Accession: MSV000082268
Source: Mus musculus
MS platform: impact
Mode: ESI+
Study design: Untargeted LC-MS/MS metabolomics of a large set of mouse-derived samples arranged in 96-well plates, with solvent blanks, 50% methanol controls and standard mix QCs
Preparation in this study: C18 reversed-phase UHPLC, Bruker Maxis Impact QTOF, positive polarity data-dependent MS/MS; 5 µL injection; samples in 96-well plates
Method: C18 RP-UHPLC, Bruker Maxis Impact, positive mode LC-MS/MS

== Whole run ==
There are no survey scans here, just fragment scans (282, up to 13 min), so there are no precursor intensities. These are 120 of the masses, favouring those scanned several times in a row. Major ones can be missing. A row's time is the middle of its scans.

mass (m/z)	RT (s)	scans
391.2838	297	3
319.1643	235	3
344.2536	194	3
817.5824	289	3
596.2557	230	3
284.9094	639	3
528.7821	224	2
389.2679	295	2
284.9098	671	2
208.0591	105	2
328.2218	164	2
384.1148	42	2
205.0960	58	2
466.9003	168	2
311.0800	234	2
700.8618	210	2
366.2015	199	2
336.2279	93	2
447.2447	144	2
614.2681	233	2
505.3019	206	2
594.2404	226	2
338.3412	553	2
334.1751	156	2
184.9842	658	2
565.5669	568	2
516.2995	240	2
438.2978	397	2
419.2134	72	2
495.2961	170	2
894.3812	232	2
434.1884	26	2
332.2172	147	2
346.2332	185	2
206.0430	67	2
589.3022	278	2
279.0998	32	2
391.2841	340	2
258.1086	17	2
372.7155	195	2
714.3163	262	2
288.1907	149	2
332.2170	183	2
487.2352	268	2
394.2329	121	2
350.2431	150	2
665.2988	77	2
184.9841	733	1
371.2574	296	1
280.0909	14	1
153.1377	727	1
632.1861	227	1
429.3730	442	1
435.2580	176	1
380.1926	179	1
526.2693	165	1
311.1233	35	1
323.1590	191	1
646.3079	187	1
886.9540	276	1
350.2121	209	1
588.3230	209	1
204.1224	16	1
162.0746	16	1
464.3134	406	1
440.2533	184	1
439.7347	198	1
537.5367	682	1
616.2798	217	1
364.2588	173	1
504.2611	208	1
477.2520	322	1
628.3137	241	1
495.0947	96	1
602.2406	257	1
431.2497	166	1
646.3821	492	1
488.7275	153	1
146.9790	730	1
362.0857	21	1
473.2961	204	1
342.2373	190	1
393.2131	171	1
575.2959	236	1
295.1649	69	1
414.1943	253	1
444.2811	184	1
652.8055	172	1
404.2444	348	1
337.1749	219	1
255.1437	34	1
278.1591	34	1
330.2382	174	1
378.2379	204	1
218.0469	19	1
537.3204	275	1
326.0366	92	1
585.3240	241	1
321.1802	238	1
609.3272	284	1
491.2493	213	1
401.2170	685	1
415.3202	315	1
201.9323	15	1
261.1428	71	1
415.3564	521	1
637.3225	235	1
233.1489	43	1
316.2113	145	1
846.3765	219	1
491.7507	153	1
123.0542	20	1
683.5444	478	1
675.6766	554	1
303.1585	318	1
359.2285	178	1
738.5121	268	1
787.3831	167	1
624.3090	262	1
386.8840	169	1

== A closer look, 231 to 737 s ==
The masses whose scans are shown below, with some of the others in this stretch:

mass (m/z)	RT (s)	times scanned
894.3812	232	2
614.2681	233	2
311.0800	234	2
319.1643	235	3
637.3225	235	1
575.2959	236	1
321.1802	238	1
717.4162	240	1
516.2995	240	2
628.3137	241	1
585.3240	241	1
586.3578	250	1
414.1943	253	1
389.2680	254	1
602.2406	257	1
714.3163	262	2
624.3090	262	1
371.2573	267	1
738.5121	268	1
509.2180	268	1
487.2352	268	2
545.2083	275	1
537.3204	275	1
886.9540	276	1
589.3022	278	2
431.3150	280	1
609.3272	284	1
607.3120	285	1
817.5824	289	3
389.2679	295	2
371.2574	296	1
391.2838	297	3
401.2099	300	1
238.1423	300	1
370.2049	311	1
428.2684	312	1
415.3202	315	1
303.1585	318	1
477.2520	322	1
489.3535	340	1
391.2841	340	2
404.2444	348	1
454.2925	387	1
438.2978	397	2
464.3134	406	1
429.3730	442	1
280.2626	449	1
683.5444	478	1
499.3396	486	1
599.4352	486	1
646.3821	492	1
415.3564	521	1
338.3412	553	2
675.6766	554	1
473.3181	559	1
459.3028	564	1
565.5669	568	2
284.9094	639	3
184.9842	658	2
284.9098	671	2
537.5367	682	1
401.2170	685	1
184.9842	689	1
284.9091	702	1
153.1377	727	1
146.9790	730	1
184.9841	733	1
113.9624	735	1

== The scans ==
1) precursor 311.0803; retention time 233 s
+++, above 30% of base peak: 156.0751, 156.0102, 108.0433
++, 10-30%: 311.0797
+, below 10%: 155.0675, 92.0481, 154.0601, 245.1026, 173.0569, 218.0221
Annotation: [M+H]+ of C12H14N4O4S, probably Sulfadimethoxine, COc1cc(NS(=O)(=O)c2ccc(N)cc2)nc(OC)n1. Estimated probability 0.79. Class: Benzene and substituted derivatives.
Candidates for C12H14N4O4S [M+H]+, with the chance of each: Sulfadimethoxine, COc1cc(NS(=O)(=O)c2ccc(N)cc2)nc(OC)n1 (0.79) | sulphamoprine, COc1cc(OC)nc(NS(=O)(=O)c2ccc(N)cc2)n1 (0.09) | Sulfadoxine, COc1ncnc(NS(=O)(=O)c2ccc(N)cc2)c1OC (0.05) | not listed (0.07)
Assigned peaks: 92.0481 = C6H6N+ | 108.0433 = C6H6NO+ | 154.0601 = C6H8N3O2+ | 156.0102 = C6H6NO2S+ | 156.0751 = C6H10N3O2+ | 218.0221 = C6H8N3O4S+ (loss of C6H7N) | 245.1026 = C12H13N4O2+ (loss of H2O2S) | 311.0797 = C12H15N4O4S+ precursor

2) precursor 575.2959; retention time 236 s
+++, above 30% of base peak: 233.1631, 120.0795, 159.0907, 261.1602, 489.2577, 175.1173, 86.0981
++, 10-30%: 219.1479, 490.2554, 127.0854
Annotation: By mass alone: 159.0907 C10H11N2+, 120.0795 C8H10N+.

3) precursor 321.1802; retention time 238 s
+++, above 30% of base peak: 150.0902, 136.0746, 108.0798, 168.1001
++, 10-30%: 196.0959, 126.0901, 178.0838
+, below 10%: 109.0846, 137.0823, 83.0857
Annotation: Ion C17H25N2O4+, likely [M+H]+ of C17H24N2O4; structure open. Estimated probability 0.88.
Assigned peaks: 83.0857 = C6H11+ | 108.0798 = C7H10N+ | 126.0901 = C7H12NO+ | 136.0746 = C8H10NO+ | 150.0902 = C9H12NO+ | 168.1001 = C9H14NO2+ | 178.0838 = C10H12NO2+ | 196.0959 = C10H14NO3+

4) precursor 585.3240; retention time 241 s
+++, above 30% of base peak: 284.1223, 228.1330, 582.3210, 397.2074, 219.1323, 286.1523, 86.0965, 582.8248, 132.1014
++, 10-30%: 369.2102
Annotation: Tentative composition C26H45N6O9+. Estimated probability 0.69.
Assigned peaks: 86.0965 = C5H12N+ | 132.1014 = C6H14NO2+ | 228.1330 = C10H18N3O3+ | 284.1223 = C12H18N3O5+ | 286.1523 = C16H20N3O2+

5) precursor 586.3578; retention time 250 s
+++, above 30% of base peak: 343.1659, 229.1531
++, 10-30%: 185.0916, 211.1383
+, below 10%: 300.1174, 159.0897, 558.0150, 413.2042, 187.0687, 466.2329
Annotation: The ion is C31H48N5O6+. This scan alone may not settle the call.

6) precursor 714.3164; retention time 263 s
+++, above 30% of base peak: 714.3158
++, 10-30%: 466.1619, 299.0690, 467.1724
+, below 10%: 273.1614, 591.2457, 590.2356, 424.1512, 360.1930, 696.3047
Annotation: Neutral losses: H2O to 696.3047. Formula candidates: C43H44N3O7+ 0.15.

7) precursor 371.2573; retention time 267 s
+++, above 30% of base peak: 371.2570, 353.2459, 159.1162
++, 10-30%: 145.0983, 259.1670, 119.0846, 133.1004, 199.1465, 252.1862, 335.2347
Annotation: Neutral losses: H2O to 353.2459, 2 H2O to 335.2347. By mass alone: 159.1162 C12H15+, 133.1004 C10H13+, 119.0846 C9H11+.

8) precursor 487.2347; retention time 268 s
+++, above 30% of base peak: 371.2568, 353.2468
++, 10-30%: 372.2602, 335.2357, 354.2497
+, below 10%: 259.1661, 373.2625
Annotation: Ion C24H39O8S+, likely [M+H]+ of C24H38O8S; structure open. Estimated probability 0.71. Class: Steroids and steroid derivatives.
Candidates for C24H38O8S [M+H]+, with the chance of each: CC(CCC(=O)O)C1CCC2C3C(OS(=O)(=O)O)CC4CC(=O)CCC4(C)C3CC(O)C12C (0.34) | CC(CCC(=O)O)C1CCC2C3C(O)C=C4CC(OS(=O)(=O)O)CCC4(C)C3CC(O)C12C (in silico) (0.03) | not listed (0.63)
Assigned peaks: 259.1661 = C17H23O2+ | 335.2357 = C21H35OS+ | 353.2468 = C21H37O2S+ | 371.2568 = C21H39O3S+

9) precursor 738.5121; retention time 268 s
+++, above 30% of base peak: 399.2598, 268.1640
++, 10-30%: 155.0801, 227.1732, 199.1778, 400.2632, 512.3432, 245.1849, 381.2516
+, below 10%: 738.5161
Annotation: Ion C37H68N7O8+, likely [M+H]+ of C37H67N7O8; structure open. Estimated probability 0.86. Class: Carboxylic acids and derivatives.
Assigned peaks: 155.0801 = C7H11N2O2+ | 227.1732 = C12H23N2O2+ | 245.1849 = C12H25N2O3+ | 268.1640 = C13H22N3O3+ | 381.2516 = C24H33N2O2+ | 512.3432 = C25H46N5O6+

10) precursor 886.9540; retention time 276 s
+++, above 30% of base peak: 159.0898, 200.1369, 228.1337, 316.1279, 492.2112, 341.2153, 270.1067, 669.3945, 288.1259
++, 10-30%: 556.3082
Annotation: By mass alone: 159.0898 C10H11N2+.

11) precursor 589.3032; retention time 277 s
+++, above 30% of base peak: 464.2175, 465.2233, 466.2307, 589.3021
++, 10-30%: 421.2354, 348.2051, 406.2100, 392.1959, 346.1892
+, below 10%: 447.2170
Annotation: Ion C33H41N4O6+, likely [M+H]+ of C33H40N4O6; structure open. Estimated probability 0.87. Class: Tetrapyrroles and derivatives.
Candidates for C33H40N4O6 [M+H]+, with the chance of each: CC=C1C(=CC2=NC(=Cc3[nH]c(CC4NC(=O)C(CC)=C4C)c(C)c3CCC(=O)O)C(CCC(=O)O)=C2C)NC(=O)C1C (in silico) (0.13) | not listed (0.87)
Assigned peaks: 346.1892 = C22H24N3O+ | 348.2051 = C22H26N3O+ | 406.2100 = C24H28N3O3+ | 465.2233 = C28H33O6+ | 466.2307 = C26H32N3O5+ | 589.3021 = C33H41N4O6+ precursor

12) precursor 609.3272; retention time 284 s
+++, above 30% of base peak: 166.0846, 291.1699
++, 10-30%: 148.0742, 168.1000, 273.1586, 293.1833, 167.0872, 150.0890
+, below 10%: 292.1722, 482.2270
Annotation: Ion C33H45N4O7+, likely [M+H]+ of C33H44N4O7; structure open. Estimated probability 0.87.
Candidates for C33H44N4O7 [M+H]+, with the chance of each: CCC1=C(C)C(Cc2[nH]c(Cc3[nH]c(CC4NC(=O)C(C)=C4CCO)c(C)c3CCC(=O)O)c(CCC(=O)O)c2C)NC1=O (0.10) | not listed (0.90)
Assigned peaks: 148.0742 = C9H10NO+ | 150.0890 = C7H10N4+• | 166.0846 = C9H12NO2+ | 168.1000 = C9H14NO2+ | 273.1586 = C16H21N2O2+ | 291.1699 = C16H23N2O3+ | 293.1833 = C16H25N2O3+

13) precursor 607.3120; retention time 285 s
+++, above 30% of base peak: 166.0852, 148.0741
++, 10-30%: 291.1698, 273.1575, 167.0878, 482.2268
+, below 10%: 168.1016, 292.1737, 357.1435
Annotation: Ion C33H43N4O7+, likely [M+H]+ of C33H42N4O7; structure open. Estimated probability 0.71. Class: Tetrapyrroles and derivatives.
Assigned peaks: 148.0741 = C9H10NO+ | 166.0852 = C9H12NO2+ | 168.1016 = C9H14NO2+ | 273.1575 = C16H21N2O2+ | 291.1698 = C16H23N2O3+ | 357.1435 = C19H21N2O5+

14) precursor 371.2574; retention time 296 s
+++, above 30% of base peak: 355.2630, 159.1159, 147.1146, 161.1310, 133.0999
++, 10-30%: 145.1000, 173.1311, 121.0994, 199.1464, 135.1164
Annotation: The ion is C24H35O3+. Estimated probability 1.00.
Assigned peaks: 121.0994 = C9H13+ | 133.0999 = C10H13+ | 135.1164 = C10H15+ | 145.1000 = C11H13+ | 159.1159 = C12H15+ | 161.1310 = C12H17+ | 173.1311 = C13H17+ | 199.1464 = C15H19+

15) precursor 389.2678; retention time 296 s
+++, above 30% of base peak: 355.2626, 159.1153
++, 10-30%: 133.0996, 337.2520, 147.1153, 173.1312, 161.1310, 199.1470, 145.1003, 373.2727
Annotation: The ion is C24H37O4+. Estimated probability 0.99. Class: Steroids and steroid derivatives.
Assigned peaks: 133.0996 = C10H13+ | 145.1003 = C11H13+ | 147.1153 = C11H15+ | 159.1153 = C12H15+ | 161.1310 = C12H17+ | 173.1312 = C13H17+ | 199.1470 = C15H19+

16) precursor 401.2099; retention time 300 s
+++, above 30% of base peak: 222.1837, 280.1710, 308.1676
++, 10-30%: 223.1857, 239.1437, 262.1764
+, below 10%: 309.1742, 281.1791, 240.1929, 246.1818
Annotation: Ion C19H33N2O5S+, likely [M+H]+ of C19H32N2O5S; structure open. Estimated probability 0.76. Class: Carboxylic acids and derivatives. This scan alone may not settle the call.
Assigned peaks: 222.1837 = C14H24NO+ | 239.1437 = C14H23OS+ | 240.1929 = C14H26NO2+ | 246.1818 = C16H24NO+ | 280.1710 = C16H26NOS+

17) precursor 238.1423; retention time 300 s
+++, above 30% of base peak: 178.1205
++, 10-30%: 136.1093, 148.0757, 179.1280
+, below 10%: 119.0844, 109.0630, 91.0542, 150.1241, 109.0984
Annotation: Ion C13H20NO3+, likely [M+H]+ of C13H19NO3; structure open. Estimated probability 0.86.
Assigned peaks: 91.0542 = C7H7+ | 109.0630 = C7H9O+ | 119.0844 = C9H11+ | 178.1205 = C11H16NO+ (loss of C2H4O2) | 179.1280 = C11H17NO+•

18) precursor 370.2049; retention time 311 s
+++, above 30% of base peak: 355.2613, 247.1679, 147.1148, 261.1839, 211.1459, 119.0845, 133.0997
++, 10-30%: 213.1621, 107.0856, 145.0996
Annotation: By mass alone: 145.0996 C11H13+, 133.0997 C10H13+, 119.0845 C9H11+, 107.0856 C8H11+.

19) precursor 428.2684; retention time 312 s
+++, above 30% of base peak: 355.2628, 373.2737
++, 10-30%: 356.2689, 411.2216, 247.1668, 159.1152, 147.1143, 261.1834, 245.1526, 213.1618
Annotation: By mass alone: 159.1152 C12H15+. Formula candidates: C27H39ClNO+ 0.10.

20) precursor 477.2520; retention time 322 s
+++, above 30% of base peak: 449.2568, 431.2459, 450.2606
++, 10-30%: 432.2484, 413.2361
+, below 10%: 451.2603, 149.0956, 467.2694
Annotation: Neutral losses: CH2O2 to 431.2459. By mass alone: 149.0956 C10H13O+.

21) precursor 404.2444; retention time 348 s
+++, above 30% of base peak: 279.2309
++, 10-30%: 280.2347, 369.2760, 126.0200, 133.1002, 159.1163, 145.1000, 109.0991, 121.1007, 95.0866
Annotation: Tentative composition C20H38NO5S+. Estimated probability 0.67.
Assigned peaks: 121.1007 = C9H13+ | 126.0200 = C2H8NO3S+ | 133.1002 = C10H13+ | 145.1000 = C11H13+ | 159.1163 = C12H15+ | 279.2309 = C18H31O2+

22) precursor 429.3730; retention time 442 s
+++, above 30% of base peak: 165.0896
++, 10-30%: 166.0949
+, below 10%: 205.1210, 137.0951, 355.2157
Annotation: Tentative composition C29H49O2+. This scan alone may not settle the call. Estimated probability 0.56.
Assigned peaks: 137.0951 = C9H13O+ | 165.0896 = C10H13O2+ | 205.1210 = C13H17O2+

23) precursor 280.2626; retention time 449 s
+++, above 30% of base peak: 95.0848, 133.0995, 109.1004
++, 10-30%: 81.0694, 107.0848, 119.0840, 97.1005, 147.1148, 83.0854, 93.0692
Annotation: Tentatively the lipid FA 18:2 amide (C18H33NO, [M+H]+). Estimated probability 0.64.
Assigned peaks: 81.0694 = C6H9+ | 83.0854 = C6H11+ | 93.0692 = C7H9+ | 95.0848 = C7H11+ | 97.1005 = C7H13+ | 107.0848 = C8H11+ | 109.1004 = C8H13+ | 119.0840 = C9H11+ | 133.0995 = C10H13+ | 147.1148 = C11H15+

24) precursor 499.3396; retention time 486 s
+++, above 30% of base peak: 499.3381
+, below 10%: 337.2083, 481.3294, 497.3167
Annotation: Tentative composition C29H48NaO5+. This scan alone may not settle the call.

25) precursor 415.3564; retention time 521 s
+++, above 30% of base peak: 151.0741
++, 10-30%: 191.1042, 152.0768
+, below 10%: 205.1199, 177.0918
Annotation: Ion C28H47O2+, likely [M+H]+ of C28H46O2; structure open. Estimated probability 0.70. Class: Prenol lipids.
Candidates for C28H46O2 [M+H]+, with the chance of each: CC(C)=CCCC(C)CCCC(C)CCCC1(C)CCc2cc(O)c(C)c(C)c2O1 (0.19) | CC(C)=CCCC(C)CCCC(C)CCCC1(C)CCc2c(C)c(O)cc(C)c2O1 (0.13) | not listed (0.68)
Assigned peaks: 151.0741 = C9H11O2+ | 191.1042 = C12H15O2+ | 205.1199 = C13H17O2+

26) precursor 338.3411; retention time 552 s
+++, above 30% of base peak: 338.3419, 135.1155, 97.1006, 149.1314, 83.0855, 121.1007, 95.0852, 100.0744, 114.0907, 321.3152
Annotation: Lipid FA 22:1 amide (C22H43NO, [M+H]+), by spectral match. (fatty acid amide).
Assigned peaks: 83.0855 = C6H11+ | 95.0852 = C7H11+ | 97.1006 = C7H13+ | 100.0744 = C5H10NO+ | 114.0907 = C6H12NO+ | 121.1007 = C9H13+ | 135.1155 = C10H15+ | 149.1314 = C11H17+ | 338.3419 = C22H44NO+ precursor

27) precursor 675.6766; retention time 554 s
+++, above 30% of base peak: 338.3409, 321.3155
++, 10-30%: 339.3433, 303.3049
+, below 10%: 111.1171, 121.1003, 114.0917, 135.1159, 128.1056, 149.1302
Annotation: Appears at about the same time as scan 26, and the two masses fit one molecule, C22H43NO, as [M+H]+ there and [2M+H]+ here. Tentatively the lipid FA 22:1 amide (C22H43NO, [2M+H]+). Another ion of the same compound would help confirm this. Estimated probability 0.58.
Assigned peaks: 121.1003 = C9H13+ | 128.1056 = C7H14NO+ | 135.1159 = C10H15+ | 338.3409 = C22H44NO+

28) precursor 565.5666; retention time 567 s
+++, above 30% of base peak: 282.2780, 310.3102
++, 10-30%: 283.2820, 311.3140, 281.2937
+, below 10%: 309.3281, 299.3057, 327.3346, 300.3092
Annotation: Tentative composition C36H73N2O2+. This spectrum alone may not be enough to confirm it.

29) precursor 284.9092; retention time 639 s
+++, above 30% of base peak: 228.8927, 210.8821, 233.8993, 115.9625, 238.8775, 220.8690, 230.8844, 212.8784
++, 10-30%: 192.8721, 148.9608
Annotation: Reads as inorganic or metal-containing ion. Estimated probability 0.80.

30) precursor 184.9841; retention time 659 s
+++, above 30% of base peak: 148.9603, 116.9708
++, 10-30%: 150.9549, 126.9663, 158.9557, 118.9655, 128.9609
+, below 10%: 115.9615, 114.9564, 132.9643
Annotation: Reads as inorganic or metal-containing ion. Estimated probability 0.80.

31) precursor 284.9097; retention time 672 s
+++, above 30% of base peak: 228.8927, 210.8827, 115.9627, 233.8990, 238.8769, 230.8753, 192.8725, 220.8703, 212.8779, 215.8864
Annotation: Reads as inorganic or metal-containing ion. Estimated probability 0.80.

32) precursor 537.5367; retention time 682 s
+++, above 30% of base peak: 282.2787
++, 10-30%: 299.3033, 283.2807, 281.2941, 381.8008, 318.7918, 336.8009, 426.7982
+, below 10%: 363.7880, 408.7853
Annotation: [M+H]+ of C34H68N2O2; a weak lead is N-[2-(hexadecanoylamino)ethyl]hexadecanamide, CCCCCCCCCCCCCCCC(=O)NCCNC(=O)CCCCCCCCCCCCCCC or something close to it. Estimated probability 0.65. Class: Fatty Acyls. This scan alone may not settle the call.
Assigned peaks: 281.2941 = C18H37N2+ | 282.2787 = C18H36NO+ | 299.3033 = C18H39N2O+

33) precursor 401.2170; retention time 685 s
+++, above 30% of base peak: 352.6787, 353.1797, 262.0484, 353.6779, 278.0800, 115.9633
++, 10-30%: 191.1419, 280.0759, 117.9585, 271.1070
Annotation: Reads as metal adduct ion. Estimated probability 0.53.

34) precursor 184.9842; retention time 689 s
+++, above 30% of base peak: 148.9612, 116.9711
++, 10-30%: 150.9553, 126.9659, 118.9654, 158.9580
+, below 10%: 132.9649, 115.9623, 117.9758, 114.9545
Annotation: Reads as inorganic or metal-containing ion. Estimated probability 0.80.

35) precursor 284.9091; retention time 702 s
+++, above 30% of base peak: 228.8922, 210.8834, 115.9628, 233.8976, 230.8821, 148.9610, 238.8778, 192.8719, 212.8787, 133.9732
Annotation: Reads as inorganic or metal-containing ion. Estimated probability 0.80.

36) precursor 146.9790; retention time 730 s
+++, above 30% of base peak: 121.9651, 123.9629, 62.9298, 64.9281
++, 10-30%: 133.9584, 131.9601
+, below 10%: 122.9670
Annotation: Reads as inorganic or metal-containing ion. Estimated probability 0.80.

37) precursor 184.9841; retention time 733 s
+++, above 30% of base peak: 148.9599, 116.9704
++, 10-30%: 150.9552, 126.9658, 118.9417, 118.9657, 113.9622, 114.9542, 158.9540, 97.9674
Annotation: Reads as inorganic or metal-containing ion. Estimated probability 0.80.

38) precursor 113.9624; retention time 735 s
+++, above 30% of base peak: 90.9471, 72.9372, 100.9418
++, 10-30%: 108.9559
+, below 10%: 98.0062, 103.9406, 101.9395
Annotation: Reads as inorganic or metal-containing ion. Estimated probability 0.80.

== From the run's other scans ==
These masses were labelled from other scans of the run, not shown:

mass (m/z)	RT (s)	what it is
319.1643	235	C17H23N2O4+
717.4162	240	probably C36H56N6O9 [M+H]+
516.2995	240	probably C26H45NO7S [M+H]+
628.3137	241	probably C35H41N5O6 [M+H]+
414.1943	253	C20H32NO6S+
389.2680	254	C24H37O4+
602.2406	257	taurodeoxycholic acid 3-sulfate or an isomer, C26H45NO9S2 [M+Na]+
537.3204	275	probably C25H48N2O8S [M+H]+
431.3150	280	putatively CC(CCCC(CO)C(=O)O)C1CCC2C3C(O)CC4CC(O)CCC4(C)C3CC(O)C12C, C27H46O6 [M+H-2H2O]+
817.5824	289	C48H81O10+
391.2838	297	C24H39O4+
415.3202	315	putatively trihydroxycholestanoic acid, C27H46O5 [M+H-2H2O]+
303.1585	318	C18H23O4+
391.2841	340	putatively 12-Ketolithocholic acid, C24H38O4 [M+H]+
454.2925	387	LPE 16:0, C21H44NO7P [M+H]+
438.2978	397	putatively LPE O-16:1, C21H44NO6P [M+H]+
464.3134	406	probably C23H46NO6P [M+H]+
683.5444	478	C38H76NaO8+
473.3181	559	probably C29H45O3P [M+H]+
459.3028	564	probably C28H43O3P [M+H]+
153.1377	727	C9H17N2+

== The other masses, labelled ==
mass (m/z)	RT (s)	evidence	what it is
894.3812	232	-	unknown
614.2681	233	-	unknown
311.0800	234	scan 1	likely Sulfadimethoxine, C12H14N4O4S [M+H]+, often an added standard
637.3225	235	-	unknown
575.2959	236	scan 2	unknown
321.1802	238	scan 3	probably C17H24N2O4 [M+H]+
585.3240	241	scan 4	tentatively C26H45N6O9+
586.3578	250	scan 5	probably C31H48N5O6+
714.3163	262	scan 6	unknown
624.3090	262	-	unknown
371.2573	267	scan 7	unknown
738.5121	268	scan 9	probably C37H67N7O8 [M+H]+
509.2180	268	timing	probably [M+Na]+ of the molecule that gives 487.2352 (C24H38O8S)
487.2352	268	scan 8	probably C24H38O8S [M+H]+
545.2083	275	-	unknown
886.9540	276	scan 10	unknown
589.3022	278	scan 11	probably C33H40N4O6 [M+H]+
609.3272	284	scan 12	probably C33H44N4O7 [M+H]+
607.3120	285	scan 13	probably C33H42N4O7 [M+H]+
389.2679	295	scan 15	C24H37O4+
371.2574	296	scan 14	C24H35O3+
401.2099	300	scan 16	probably C19H32N2O5S [M+H]+
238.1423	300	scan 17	probably C13H19NO3 [M+H]+
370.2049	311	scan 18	unknown
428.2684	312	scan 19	unknown
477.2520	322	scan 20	unknown
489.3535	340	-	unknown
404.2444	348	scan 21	tentatively C20H38NO5S+
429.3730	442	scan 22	tentatively C29H49O2+
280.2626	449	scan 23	tentatively FA 18:2 amide, C18H33NO [M+H]+
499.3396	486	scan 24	tentatively C29H48NaO5+
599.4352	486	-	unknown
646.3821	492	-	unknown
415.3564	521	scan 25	probably C28H46O2 [M+H]+
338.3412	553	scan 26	putatively FA 22:1 amide, C22H43NO [M+H]+, usually a lab contaminant
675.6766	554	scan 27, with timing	probably [2M+H]+ of the molecule that gives 338.3412 (putatively FA 22:1 amide), usually a lab contaminant
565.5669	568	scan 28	tentatively C36H73N2O2+
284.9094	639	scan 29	probably an inorganic or metal-containing ion
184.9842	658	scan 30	probably an inorganic or metal-containing ion
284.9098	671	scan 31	probably an inorganic or metal-containing ion
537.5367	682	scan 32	tentatively N-[2-(hexadecanoylamino)ethyl]hexadecanamide or an isomer, C34H68N2O2 [M+H]+, usually a lab contaminant
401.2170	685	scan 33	probably a metal adduct ion
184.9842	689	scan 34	probably an inorganic or metal-containing ion
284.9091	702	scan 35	probably an inorganic or metal-containing ion
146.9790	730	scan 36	probably an inorganic or metal-containing ion
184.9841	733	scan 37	probably an inorganic or metal-containing ion
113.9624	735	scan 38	probably an inorganic or metal-containing ion

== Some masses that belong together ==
- At 268 s, 2 masses probably come from one molecule, C24H38O8S: 487.2352 [M+H]+ and 509.2180 [M+Na]+.
- At 553 s, 2 masses probably come from one molecule, putatively FA 22:1 amide (C22H43NO), usually a lab contaminant: 338.3412 [M+H]+ and 675.6766 [2M+H]+.